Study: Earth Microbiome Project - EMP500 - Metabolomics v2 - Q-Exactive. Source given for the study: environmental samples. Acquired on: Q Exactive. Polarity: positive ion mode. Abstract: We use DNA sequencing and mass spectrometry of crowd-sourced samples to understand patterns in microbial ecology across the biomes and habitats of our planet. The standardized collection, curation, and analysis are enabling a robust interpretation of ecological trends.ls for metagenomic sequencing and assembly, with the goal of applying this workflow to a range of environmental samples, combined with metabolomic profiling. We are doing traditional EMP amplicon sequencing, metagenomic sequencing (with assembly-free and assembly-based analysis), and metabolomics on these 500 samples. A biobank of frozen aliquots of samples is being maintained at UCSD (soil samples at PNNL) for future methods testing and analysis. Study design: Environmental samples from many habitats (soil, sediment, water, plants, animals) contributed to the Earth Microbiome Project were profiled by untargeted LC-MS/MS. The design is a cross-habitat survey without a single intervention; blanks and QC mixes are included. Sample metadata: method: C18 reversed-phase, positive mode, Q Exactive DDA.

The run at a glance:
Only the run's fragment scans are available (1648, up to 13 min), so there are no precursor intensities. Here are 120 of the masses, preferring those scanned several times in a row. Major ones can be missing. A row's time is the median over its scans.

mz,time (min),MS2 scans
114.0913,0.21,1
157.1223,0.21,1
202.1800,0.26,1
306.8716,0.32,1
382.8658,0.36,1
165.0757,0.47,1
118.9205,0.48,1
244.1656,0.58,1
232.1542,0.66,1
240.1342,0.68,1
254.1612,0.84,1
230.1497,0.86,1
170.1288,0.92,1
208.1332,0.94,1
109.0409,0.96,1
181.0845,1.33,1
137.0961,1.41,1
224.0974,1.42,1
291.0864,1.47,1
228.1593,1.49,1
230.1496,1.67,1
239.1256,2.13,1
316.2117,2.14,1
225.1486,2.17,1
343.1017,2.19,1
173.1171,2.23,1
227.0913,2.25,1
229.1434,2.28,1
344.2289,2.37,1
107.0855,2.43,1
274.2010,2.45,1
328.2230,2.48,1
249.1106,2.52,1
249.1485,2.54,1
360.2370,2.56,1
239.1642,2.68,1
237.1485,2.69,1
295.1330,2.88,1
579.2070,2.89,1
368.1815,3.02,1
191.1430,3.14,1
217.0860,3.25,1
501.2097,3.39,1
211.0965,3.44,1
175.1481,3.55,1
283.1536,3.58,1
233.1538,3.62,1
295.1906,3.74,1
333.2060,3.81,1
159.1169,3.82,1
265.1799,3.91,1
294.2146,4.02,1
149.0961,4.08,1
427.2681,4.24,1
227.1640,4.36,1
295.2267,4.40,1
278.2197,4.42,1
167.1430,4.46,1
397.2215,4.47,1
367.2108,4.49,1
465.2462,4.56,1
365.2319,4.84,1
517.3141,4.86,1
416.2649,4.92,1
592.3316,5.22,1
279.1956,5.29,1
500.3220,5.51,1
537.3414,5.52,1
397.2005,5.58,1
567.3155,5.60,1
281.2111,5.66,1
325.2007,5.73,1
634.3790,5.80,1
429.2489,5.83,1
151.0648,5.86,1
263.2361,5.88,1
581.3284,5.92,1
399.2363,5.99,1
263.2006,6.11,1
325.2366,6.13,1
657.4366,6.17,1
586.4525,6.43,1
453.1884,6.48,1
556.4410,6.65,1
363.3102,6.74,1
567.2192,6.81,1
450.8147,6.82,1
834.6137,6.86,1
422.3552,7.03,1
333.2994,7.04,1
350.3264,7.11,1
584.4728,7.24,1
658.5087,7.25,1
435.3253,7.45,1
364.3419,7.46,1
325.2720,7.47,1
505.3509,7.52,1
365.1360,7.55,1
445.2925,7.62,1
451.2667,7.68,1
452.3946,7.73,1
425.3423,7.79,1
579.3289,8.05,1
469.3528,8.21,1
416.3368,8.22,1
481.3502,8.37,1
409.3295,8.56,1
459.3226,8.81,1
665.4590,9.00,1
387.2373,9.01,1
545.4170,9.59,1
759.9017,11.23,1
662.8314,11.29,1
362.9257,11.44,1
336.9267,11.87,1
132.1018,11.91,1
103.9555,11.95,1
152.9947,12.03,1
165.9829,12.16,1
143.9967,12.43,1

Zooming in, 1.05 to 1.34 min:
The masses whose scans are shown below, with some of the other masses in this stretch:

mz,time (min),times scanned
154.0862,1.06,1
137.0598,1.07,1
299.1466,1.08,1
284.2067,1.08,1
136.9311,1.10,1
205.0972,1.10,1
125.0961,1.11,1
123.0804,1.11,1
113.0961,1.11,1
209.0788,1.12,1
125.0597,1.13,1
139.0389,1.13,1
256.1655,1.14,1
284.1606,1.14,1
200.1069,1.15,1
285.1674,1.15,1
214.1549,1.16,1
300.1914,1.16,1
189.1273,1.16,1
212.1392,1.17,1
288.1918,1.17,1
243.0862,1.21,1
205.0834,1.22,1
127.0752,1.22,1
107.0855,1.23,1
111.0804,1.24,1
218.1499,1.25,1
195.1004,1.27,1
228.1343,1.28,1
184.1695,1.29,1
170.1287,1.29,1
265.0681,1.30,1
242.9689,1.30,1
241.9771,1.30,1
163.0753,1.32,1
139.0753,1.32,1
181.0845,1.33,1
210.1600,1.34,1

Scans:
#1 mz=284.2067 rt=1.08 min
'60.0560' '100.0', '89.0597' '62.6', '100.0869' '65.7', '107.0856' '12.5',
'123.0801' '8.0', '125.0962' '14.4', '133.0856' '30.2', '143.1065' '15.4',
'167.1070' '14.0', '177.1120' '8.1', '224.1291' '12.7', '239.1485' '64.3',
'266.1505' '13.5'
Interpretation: Losses from the precursor: C2H7N to 239.1485. Fragments with one fitting formula: 100.0869 C4H10N3+.

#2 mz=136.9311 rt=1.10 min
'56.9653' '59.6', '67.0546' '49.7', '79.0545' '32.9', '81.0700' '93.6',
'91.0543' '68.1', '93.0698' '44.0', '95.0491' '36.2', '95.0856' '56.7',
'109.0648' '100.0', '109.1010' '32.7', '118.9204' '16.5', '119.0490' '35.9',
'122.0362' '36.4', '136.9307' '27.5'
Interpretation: Losses from the precursor: H2O to 118.9204, HPO3 to 56.9653.

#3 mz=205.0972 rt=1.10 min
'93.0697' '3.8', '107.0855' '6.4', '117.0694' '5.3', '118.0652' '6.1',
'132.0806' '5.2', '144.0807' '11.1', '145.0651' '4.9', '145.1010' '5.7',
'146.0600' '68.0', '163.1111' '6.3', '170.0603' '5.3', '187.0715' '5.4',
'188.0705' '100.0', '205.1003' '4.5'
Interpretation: C11H12N2O2, seen as [M+H]+. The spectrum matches Tryptophan, NC(Cc1c[nH]c2ccccc12)C(=O)O (MSI level 2). Ambiguous: O=C(O)CNCc1c[nH]c2ccccc12 fits too.
Annotated peaks:
- 118.0652 C8H8N+
- 132.0806 C9H10N+
- 144.0807 C10H10N+
- 146.0600 C9H8NO+
- 170.0603 C11H8NO+
- 188.0705 C11H10NO2+

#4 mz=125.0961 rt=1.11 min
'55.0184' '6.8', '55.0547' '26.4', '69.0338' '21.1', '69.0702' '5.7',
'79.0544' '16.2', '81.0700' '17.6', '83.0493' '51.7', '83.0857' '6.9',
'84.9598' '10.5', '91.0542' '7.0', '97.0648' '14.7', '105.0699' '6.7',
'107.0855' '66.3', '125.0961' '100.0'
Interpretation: Ion C8H13O+, likely [M+H]+ of C8H12O; structure open. Confidence 0.76.
Structure candidates for C8H12O [M+H]+, most likely first:
- 3,6-dimethylcyclohex-3-en-1-one, CC1=CCC(C)C(=O)C1: 0.05
- 4,5-dimethylcyclohex-3-en-1-one, CC1=CCC(=O)CC1C: 0.04
- 3,5-Dimethyl-2-cyclohexen-1-one, CC1=CC(=O)CC(C)C1: 0.03
- other: 0.88
Annotated peaks:
- 55.0184 C3H3O+
- 55.0547 C4H7+
- 69.0338 C4H5O+
- 69.0702 C5H9+
- 79.0544 C6H7+
- 81.0700 C6H9+
- 83.0493 C5H7O+
- 83.0857 C6H11+
- 91.0542 C7H7+
- 97.0648 C6H9O+
- 107.0855 C8H11+
- 125.0961 precursor

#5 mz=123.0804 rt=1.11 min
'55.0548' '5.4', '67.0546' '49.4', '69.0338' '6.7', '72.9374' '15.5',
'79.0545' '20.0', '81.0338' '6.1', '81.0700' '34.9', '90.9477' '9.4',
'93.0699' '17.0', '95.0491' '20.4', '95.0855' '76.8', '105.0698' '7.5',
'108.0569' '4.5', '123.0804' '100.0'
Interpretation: Ion formula C8H11O+; adduct and structure open. Confidence 1.00.
Annotated peaks:
- 55.0548 C4H7+
- 67.0546 C5H7+
- 69.0338 C4H5O+
- 79.0545 C6H7+
- 81.0338 C5H5O+
- 81.0700 C6H9+
- 93.0699 C7H9+
- 95.0491 C6H7O+
- 95.0855 C7H11+
- 105.0698 C8H9+
- 123.0804 precursor

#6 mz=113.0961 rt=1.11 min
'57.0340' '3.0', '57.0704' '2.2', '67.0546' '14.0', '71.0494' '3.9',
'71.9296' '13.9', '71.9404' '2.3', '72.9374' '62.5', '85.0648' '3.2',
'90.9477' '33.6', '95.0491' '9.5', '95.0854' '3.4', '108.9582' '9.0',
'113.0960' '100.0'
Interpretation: Ion formula probably C7H13O+.

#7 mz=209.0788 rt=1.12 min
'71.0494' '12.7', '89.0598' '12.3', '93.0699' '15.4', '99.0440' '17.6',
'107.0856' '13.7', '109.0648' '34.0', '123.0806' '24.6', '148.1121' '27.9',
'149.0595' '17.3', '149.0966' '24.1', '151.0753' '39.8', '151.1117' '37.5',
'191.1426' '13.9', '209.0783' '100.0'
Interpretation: Fragments with one fitting formula: 123.0806 C8H11O+, 109.0648 C7H9O+, 107.0856 C8H11+, 99.0440 C5H7O2+, 93.0699 C7H9+, 89.0598 C4H9O2+, 71.0494 C4H7O+. Commonly read as 89.0598 (polyethylene glycol unit), though other structures fit.

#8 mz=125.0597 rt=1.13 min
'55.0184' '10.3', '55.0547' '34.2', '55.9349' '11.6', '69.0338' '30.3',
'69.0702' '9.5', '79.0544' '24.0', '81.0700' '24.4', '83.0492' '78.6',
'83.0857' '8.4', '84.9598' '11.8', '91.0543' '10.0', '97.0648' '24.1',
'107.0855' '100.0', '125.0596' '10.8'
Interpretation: Ion C7H9O2+, likely [M+H]+ of C7H8O2; structure open. Confidence 0.75.
Annotated peaks:
- 55.0184 C3H3O+
- 55.0547 C4H7+
- 69.0338 C4H5O+
- 69.0702 C5H9+
- 79.0544 C6H7+
- 81.0700 C6H9+
- 83.0492 C5H7O+
- 97.0648 C6H9O+
- 125.0596 precursor

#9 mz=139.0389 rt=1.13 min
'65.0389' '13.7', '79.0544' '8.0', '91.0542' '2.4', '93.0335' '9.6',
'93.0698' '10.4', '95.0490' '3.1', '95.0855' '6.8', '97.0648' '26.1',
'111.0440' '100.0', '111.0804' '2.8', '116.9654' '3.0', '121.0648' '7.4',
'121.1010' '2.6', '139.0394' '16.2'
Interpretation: Ion C7H7O3+, likely [M+H]+ of C7H6O3; structure open. Confidence 0.90.
Structure candidates for C7H6O3 [M+H]+, most likely first:
- COC1=CC(=O)C=CC1=O: 0.12
- 4-methoxycyclohexa-3,5-diene-1,2-dione, COC1=CC(=O)C(=O)C=C1: 0.09
- 3-methoxy-[1,2]benzoquinone, COC1=CC=CC(=O)C1=O: 0.07
- 2-hydroxy-5-methylcyclohexa-2,5-diene-1,4-dione, CC1=CC(=O)C(O)=CC1=O: 0.05
- 4-(hydroxymethyl)cyclohexa-3,5-diene-1,2-dione, O=C1C=CC(CO)=CC1=O: 0.04
- other: 0.63
Annotated peaks:
- 65.0389 C5H5+
- 93.0335 C6H5O+
- 111.0440 C6H7O2+
- 139.0394 precursor

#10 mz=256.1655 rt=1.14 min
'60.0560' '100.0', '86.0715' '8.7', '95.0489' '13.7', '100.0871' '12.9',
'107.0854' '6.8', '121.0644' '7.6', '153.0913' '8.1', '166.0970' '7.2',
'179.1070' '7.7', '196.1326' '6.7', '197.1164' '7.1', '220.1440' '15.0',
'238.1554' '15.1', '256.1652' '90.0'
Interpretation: Ion formula probably C12H22N3O3+. Confidence 0.61.
Annotated peaks:
- 86.0715 C3H8N3+
- 95.0489 C6H7O+
- 100.0871 C4H10N3+
- 107.0854 C8H11+
- 121.0644 C8H9O+
- 153.0913 C9H13O2+
- 166.0970 C8H12N3O+
- 179.1070 C11H15O2+
- 196.1326 C11H18NO2+
- 197.1164 C11H17O3+
- 220.1440 C12H18N3O+
- 238.1554 C12H20N3O2+
- 256.1652 precursor

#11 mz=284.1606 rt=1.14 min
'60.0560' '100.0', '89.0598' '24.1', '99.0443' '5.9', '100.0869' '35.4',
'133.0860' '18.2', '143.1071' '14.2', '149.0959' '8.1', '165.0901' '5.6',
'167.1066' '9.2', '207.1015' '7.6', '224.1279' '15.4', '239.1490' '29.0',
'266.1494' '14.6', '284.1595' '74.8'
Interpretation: Ion formula probably C13H22N3O4+. Another ion of the same compound would help confirm this. Confidence 0.53.
Annotated peaks:
- 89.0598 C4H9O2+
- 99.0443 C5H7O2+
- 100.0869 C4H10N3+
- 133.0860 C6H13O3+
- 143.1071 C8H15O2+
- 149.0959 C10H13O+
- 165.0901 C10H13O2+
- 167.1066 C10H15O2+
- 207.1015 C12H15O3+
- 224.1279 C12H18NO3+
- 266.1494 C13H20N3O3+
- 284.1595 precursor

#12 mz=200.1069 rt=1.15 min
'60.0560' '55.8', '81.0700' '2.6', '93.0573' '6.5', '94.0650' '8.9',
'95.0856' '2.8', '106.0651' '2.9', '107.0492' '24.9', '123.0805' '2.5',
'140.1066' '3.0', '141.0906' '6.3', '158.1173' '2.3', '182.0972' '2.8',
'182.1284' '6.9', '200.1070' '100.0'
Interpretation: Ion C13H14NO+, likely [M+H]+ of C13H13NO; structure open. Confidence 1.00.
Structure candidates for C13H13NO [M+H]+, most likely first:
- 4-(2-pyridin-2-ylethyl)phenol, Oc1ccc(CCc2ccccn2)cc1: 0.18
- other: 0.82
Annotated peaks:
- 81.0700 C6H9+
- 93.0573 C6H7N+•
- 94.0650 C6H8N+
- 95.0856 C7H11+
- 106.0651 C7H8N+
- 107.0492 C7H7O+
- 123.0805 C8H11O+
- 182.0972 C13H12N+
- 200.1070 precursor

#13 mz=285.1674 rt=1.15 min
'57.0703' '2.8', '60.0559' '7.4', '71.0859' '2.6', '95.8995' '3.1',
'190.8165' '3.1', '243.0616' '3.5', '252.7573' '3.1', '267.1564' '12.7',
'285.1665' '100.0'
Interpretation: Ion formula probably C13H26NaO5+. A better scan would help confirm this. Confidence 0.81.
Annotated peaks:
- 57.0703 C4H9+
- 71.0859 C5H11+
- 267.1564 C13H24NaO4+
- 285.1665 precursor

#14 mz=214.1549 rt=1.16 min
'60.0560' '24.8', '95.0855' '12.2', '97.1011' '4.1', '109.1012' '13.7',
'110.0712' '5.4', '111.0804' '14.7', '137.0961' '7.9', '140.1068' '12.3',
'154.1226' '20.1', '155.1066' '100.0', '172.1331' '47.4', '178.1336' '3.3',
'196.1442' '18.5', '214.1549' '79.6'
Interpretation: Ion C10H20N3O2+, likely [M+H]+ of C10H19N3O2; structure open. Confidence 0.86.
Annotated peaks:
- 95.0855 C7H11+
- 97.1011 C7H13+
- 109.1012 C8H13+
- 110.0712 C5H8N3+
- 111.0804 C7H11O+
- 137.0961 C9H13O+
- 140.1068 C8H14NO+
- 154.1226 C9H16NO+
- 155.1066 C9H15O2+
- 172.1331 C9H18NO2+
- 196.1442 C10H18N3O+
- 214.1549 precursor

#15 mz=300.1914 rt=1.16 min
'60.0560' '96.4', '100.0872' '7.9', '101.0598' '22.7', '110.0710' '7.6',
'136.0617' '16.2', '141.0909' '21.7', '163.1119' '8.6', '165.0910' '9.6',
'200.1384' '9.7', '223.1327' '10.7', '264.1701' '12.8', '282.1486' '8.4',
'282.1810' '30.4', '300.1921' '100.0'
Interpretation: Ion formula probably C14H26N3O4+. Confidence 0.61.
Structure candidates for C14H25N3O4 [M+H]+, most likely first:
- CC(C)(C)OC(=O)N=C(N)NC(=O)CCC(=O)C(C)(C)C: 0.13
- other: 0.87
Annotated peaks:
- 100.0872 C4H10N3+
- 101.0598 C5H9O2+
- 110.0710 C5H8N3+
- 141.0909 C8H13O2+
- 163.1119 C11H15O+
- 165.0910 C10H13O2+
- 200.1384 C9H18N3O2+
- 223.1327 C13H19O3+
- 264.1701 C14H22N3O2+
- 282.1810 C14H24N3O3+
- 300.1921 precursor

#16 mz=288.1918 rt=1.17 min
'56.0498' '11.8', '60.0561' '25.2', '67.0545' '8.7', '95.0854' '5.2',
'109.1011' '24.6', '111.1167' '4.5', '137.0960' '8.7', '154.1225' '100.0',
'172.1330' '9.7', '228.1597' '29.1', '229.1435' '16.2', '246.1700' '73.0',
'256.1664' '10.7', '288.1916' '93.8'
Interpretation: Ion formula probably C13H26N3O4+. Confidence 0.70.
Annotated peaks:
- 56.0498 C3H6N+
- 67.0545 C5H7+
- 95.0854 C7H11+
- 109.1011 C8H13+
- 111.1167 C8H15+
- 137.0960 C9H13O+
- 154.1225 C9H16NO+
- 172.1330 C9H18NO2+
- 228.1597 C12H22NO3+
- 229.1435 C12H21O4+
- 246.1700 C12H24NO4+
- 256.1664 C12H22N3O3+
- 288.1916 precursor

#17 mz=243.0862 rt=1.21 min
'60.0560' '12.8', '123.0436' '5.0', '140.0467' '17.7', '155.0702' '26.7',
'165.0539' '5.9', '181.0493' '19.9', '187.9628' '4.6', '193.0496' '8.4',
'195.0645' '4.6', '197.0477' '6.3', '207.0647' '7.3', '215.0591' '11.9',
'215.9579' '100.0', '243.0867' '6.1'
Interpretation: Ion formula C11H15O6+; adduct and structure open.

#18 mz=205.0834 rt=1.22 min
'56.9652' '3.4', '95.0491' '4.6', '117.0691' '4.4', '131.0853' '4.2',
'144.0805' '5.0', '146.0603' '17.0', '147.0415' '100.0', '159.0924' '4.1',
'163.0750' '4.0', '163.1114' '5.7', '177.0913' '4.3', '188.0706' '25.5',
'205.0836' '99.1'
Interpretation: Ion formula probably C10H14NaO3+. A better scan would help confirm this. Confidence 0.79.
Annotated peaks:
- 95.0491 C6H7O+
- 117.0691 C9H9+
- 131.0853 C10H11+
- 147.0415 C7H8NaO2+
- 163.0750 C10H11O2+
- 205.0836 precursor

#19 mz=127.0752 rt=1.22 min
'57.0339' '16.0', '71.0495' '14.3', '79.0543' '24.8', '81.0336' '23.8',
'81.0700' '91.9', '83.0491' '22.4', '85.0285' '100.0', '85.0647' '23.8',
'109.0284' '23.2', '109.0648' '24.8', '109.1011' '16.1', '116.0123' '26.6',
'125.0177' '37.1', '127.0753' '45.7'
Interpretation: Ion C7H11O2+, likely [M+H]+ of C7H10O2; structure open. Confidence 0.77.
Structure candidates for C7H10O2 [M+H]+, most likely first:
- 2-oxohept-3-enal, CCCC=CC(=O)C=O: 0.04
- 5-propylfuran-3-one, CCCC1=CC(=O)CO1: 0.04
- 2-propylbut-2-enedial, CCCC(C=O)=CC=O: 0.04
- 4-oxohept-2-enal, CCCC(=O)C=CC=O: 0.04
- other: 0.84
Annotated peaks:
- 57.0339 C3H5O+
- 71.0495 C4H7O+
- 79.0543 C6H7+
- 81.0336 C5H5O+
- 81.0700 C6H9+
- 83.0491 C5H7O+
- 85.0285 C4H5O2+
- 85.0647 C5H9O+
- 109.0648 C7H9O+
- 127.0753 precursor

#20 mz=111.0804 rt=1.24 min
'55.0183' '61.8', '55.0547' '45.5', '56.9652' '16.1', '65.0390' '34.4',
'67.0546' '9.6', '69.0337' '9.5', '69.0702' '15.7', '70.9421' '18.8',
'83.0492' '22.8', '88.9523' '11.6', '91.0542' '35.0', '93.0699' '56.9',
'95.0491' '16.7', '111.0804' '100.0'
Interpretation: Ion C7H11O+, likely [M+H]+ of C7H10O; structure open. Confidence 0.83.
Annotated peaks:
- 55.0183 C3H3O+
- 55.0547 C4H7+
- 65.0390 C5H5+
- 67.0546 C5H7+
- 69.0337 C4H5O+
- 69.0702 C5H9+
- 83.0492 C5H7O+
- 93.0699 C7H9+
- 95.0491 C6H7O+
- 111.0804 precursor

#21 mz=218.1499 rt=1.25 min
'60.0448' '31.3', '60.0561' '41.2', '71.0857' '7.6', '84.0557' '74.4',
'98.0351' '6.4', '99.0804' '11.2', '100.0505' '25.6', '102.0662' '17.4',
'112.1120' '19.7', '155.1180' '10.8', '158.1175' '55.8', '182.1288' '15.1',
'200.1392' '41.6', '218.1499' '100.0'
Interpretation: Ion formula C9H20N3O3+; adduct and structure open. Confidence 1.00. Class: Carboxylic acids and derivatives.
Annotated peaks:
- 60.0448 C2H6NO+
- 71.0857 C5H11+
- 84.0557 C3H6N3+
- 98.0351 C3H4N3O+
- 99.0804 C6H11O+
- 100.0505 C3H6N3O+
- 102.0662 C3H8N3O+
- 112.1120 C7H14N+
- 155.1180 C8H15N2O+
- 158.1175 C8H16NO2+
- 182.1288 C9H16N3O+
- 200.1392 C9H18N3O2+
- 218.1499 precursor

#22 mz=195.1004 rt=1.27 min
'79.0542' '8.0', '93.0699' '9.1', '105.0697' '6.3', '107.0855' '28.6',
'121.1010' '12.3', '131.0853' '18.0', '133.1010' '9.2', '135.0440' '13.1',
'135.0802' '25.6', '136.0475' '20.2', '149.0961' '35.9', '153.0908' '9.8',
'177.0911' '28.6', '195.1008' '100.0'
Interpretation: Losses from the precursor: C2H2O to 153.0908, CH2O2 to 149.0961, C2H4O2 to 135.0802, CH2O2 + H2O to 131.0853. Fragments with one fitting formula: 149.0961 C10H13O+, 135.0802 C9H11O+, 133.1010 C10H13+, 131.0853 C10H11+, 107.0855 C8H11+, 105.0697 C8H9+, 93.0699 C7H9+, 79.0542 C6H7+.

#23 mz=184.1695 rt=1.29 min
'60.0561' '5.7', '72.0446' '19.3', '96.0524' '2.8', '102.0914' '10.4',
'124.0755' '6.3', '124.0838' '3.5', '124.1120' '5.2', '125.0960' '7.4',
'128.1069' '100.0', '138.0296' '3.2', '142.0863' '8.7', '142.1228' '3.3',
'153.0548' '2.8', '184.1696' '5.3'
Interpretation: Ion C11H22NO+, likely [M+H]+ of C11H21NO; structure open. Confidence 0.76.
Annotated peaks:
- 72.0446 C3H6NO+
- 102.0914 C5H12NO+
- 124.1120 C8H14N+
- 125.0960 C8H13O+
- 128.1069 C7H14NO+
- 184.1696 precursor

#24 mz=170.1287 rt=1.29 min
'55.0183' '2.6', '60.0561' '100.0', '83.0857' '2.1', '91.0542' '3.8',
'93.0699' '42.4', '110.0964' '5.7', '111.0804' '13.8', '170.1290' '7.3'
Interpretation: Ion formula C8H16N3O+; adduct and structure open. Confidence 0.99.
Annotated peaks:
- 93.0699 C7H9+
- 110.0964 C7H12N+
- 111.0804 C7H11O+
- 170.1290 precursor

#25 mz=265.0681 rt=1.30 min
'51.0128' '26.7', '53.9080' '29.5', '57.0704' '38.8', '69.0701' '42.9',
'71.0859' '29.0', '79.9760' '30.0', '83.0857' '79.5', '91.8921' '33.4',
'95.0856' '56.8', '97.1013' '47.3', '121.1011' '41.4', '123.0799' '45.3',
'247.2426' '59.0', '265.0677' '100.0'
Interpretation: Ion formula probably C11H14NaO6+. Another ion of the same compound would help confirm this. Confidence 0.85.
Annotated peaks:
- 57.0704 C4H9+
- 69.0701 C5H9+
- 71.0859 C5H11+
- 83.0857 C6H11+
- 95.0856 C7H11+
- 97.1013 C7H13+
- 123.0799 C8H11O+
- 265.0677 precursor

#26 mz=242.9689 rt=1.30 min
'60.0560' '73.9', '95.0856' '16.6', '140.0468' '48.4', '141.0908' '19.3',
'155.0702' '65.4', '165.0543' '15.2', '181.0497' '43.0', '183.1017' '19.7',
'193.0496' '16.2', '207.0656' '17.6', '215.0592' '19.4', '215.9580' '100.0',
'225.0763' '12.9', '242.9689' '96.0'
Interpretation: Losses from the precursor: HCN to 215.9580.

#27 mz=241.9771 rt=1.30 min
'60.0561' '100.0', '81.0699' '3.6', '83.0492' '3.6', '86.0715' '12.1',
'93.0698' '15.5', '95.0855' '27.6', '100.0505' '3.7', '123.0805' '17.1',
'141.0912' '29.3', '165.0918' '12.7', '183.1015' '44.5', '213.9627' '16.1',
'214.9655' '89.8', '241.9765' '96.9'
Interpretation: Losses from the precursor: HCN to 214.9655.

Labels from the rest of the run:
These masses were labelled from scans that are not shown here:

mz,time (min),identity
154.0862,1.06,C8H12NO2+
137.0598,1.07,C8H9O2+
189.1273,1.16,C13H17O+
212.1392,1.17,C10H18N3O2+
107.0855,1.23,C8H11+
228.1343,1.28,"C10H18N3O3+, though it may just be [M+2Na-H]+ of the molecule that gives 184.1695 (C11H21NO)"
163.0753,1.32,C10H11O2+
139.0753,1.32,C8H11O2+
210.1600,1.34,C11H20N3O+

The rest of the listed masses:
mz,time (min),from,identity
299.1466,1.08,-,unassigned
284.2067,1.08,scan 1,unassigned
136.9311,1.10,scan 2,unassigned
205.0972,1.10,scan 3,"putatively Tryptophan or an isomer, C11H12N2O2 [M+H]+"
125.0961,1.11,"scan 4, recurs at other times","probably C8H12O [M+H]+ (perhaps background, or a peak's tail)"
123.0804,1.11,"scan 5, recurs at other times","C8H11O+ (perhaps background, or a peak's tail)"
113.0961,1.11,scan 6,tentatively C7H13O+
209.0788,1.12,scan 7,unassigned
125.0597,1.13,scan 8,probably C7H8O2 [M+H]+
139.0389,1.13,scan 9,probably C7H6O3 [M+H]+
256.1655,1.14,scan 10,tentatively C12H22N3O3+
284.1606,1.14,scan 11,tentatively C13H22N3O4+
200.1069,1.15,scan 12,probably C13H13NO [M+H]+
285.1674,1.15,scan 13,tentatively C13H26NaO5+
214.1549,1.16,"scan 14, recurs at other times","probably C10H19N3O2 [M+H]+ (perhaps background, or a peak's tail)"
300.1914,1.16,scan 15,tentatively C14H26N3O4+
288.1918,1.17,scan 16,tentatively C13H26N3O4+
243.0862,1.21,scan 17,probably C11H15O6+
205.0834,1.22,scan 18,tentatively C10H14NaO3+
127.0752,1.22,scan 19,probably C7H10O2 [M+H]+
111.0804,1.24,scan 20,probably C7H10O [M+H]+
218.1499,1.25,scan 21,C9H20N3O3+
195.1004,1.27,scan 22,unassigned
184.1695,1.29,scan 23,probably C11H21NO [M+H]+
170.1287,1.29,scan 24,C8H16N3O+
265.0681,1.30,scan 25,tentatively C11H14NaO6+
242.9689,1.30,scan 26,unassigned
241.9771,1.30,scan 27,unassigned
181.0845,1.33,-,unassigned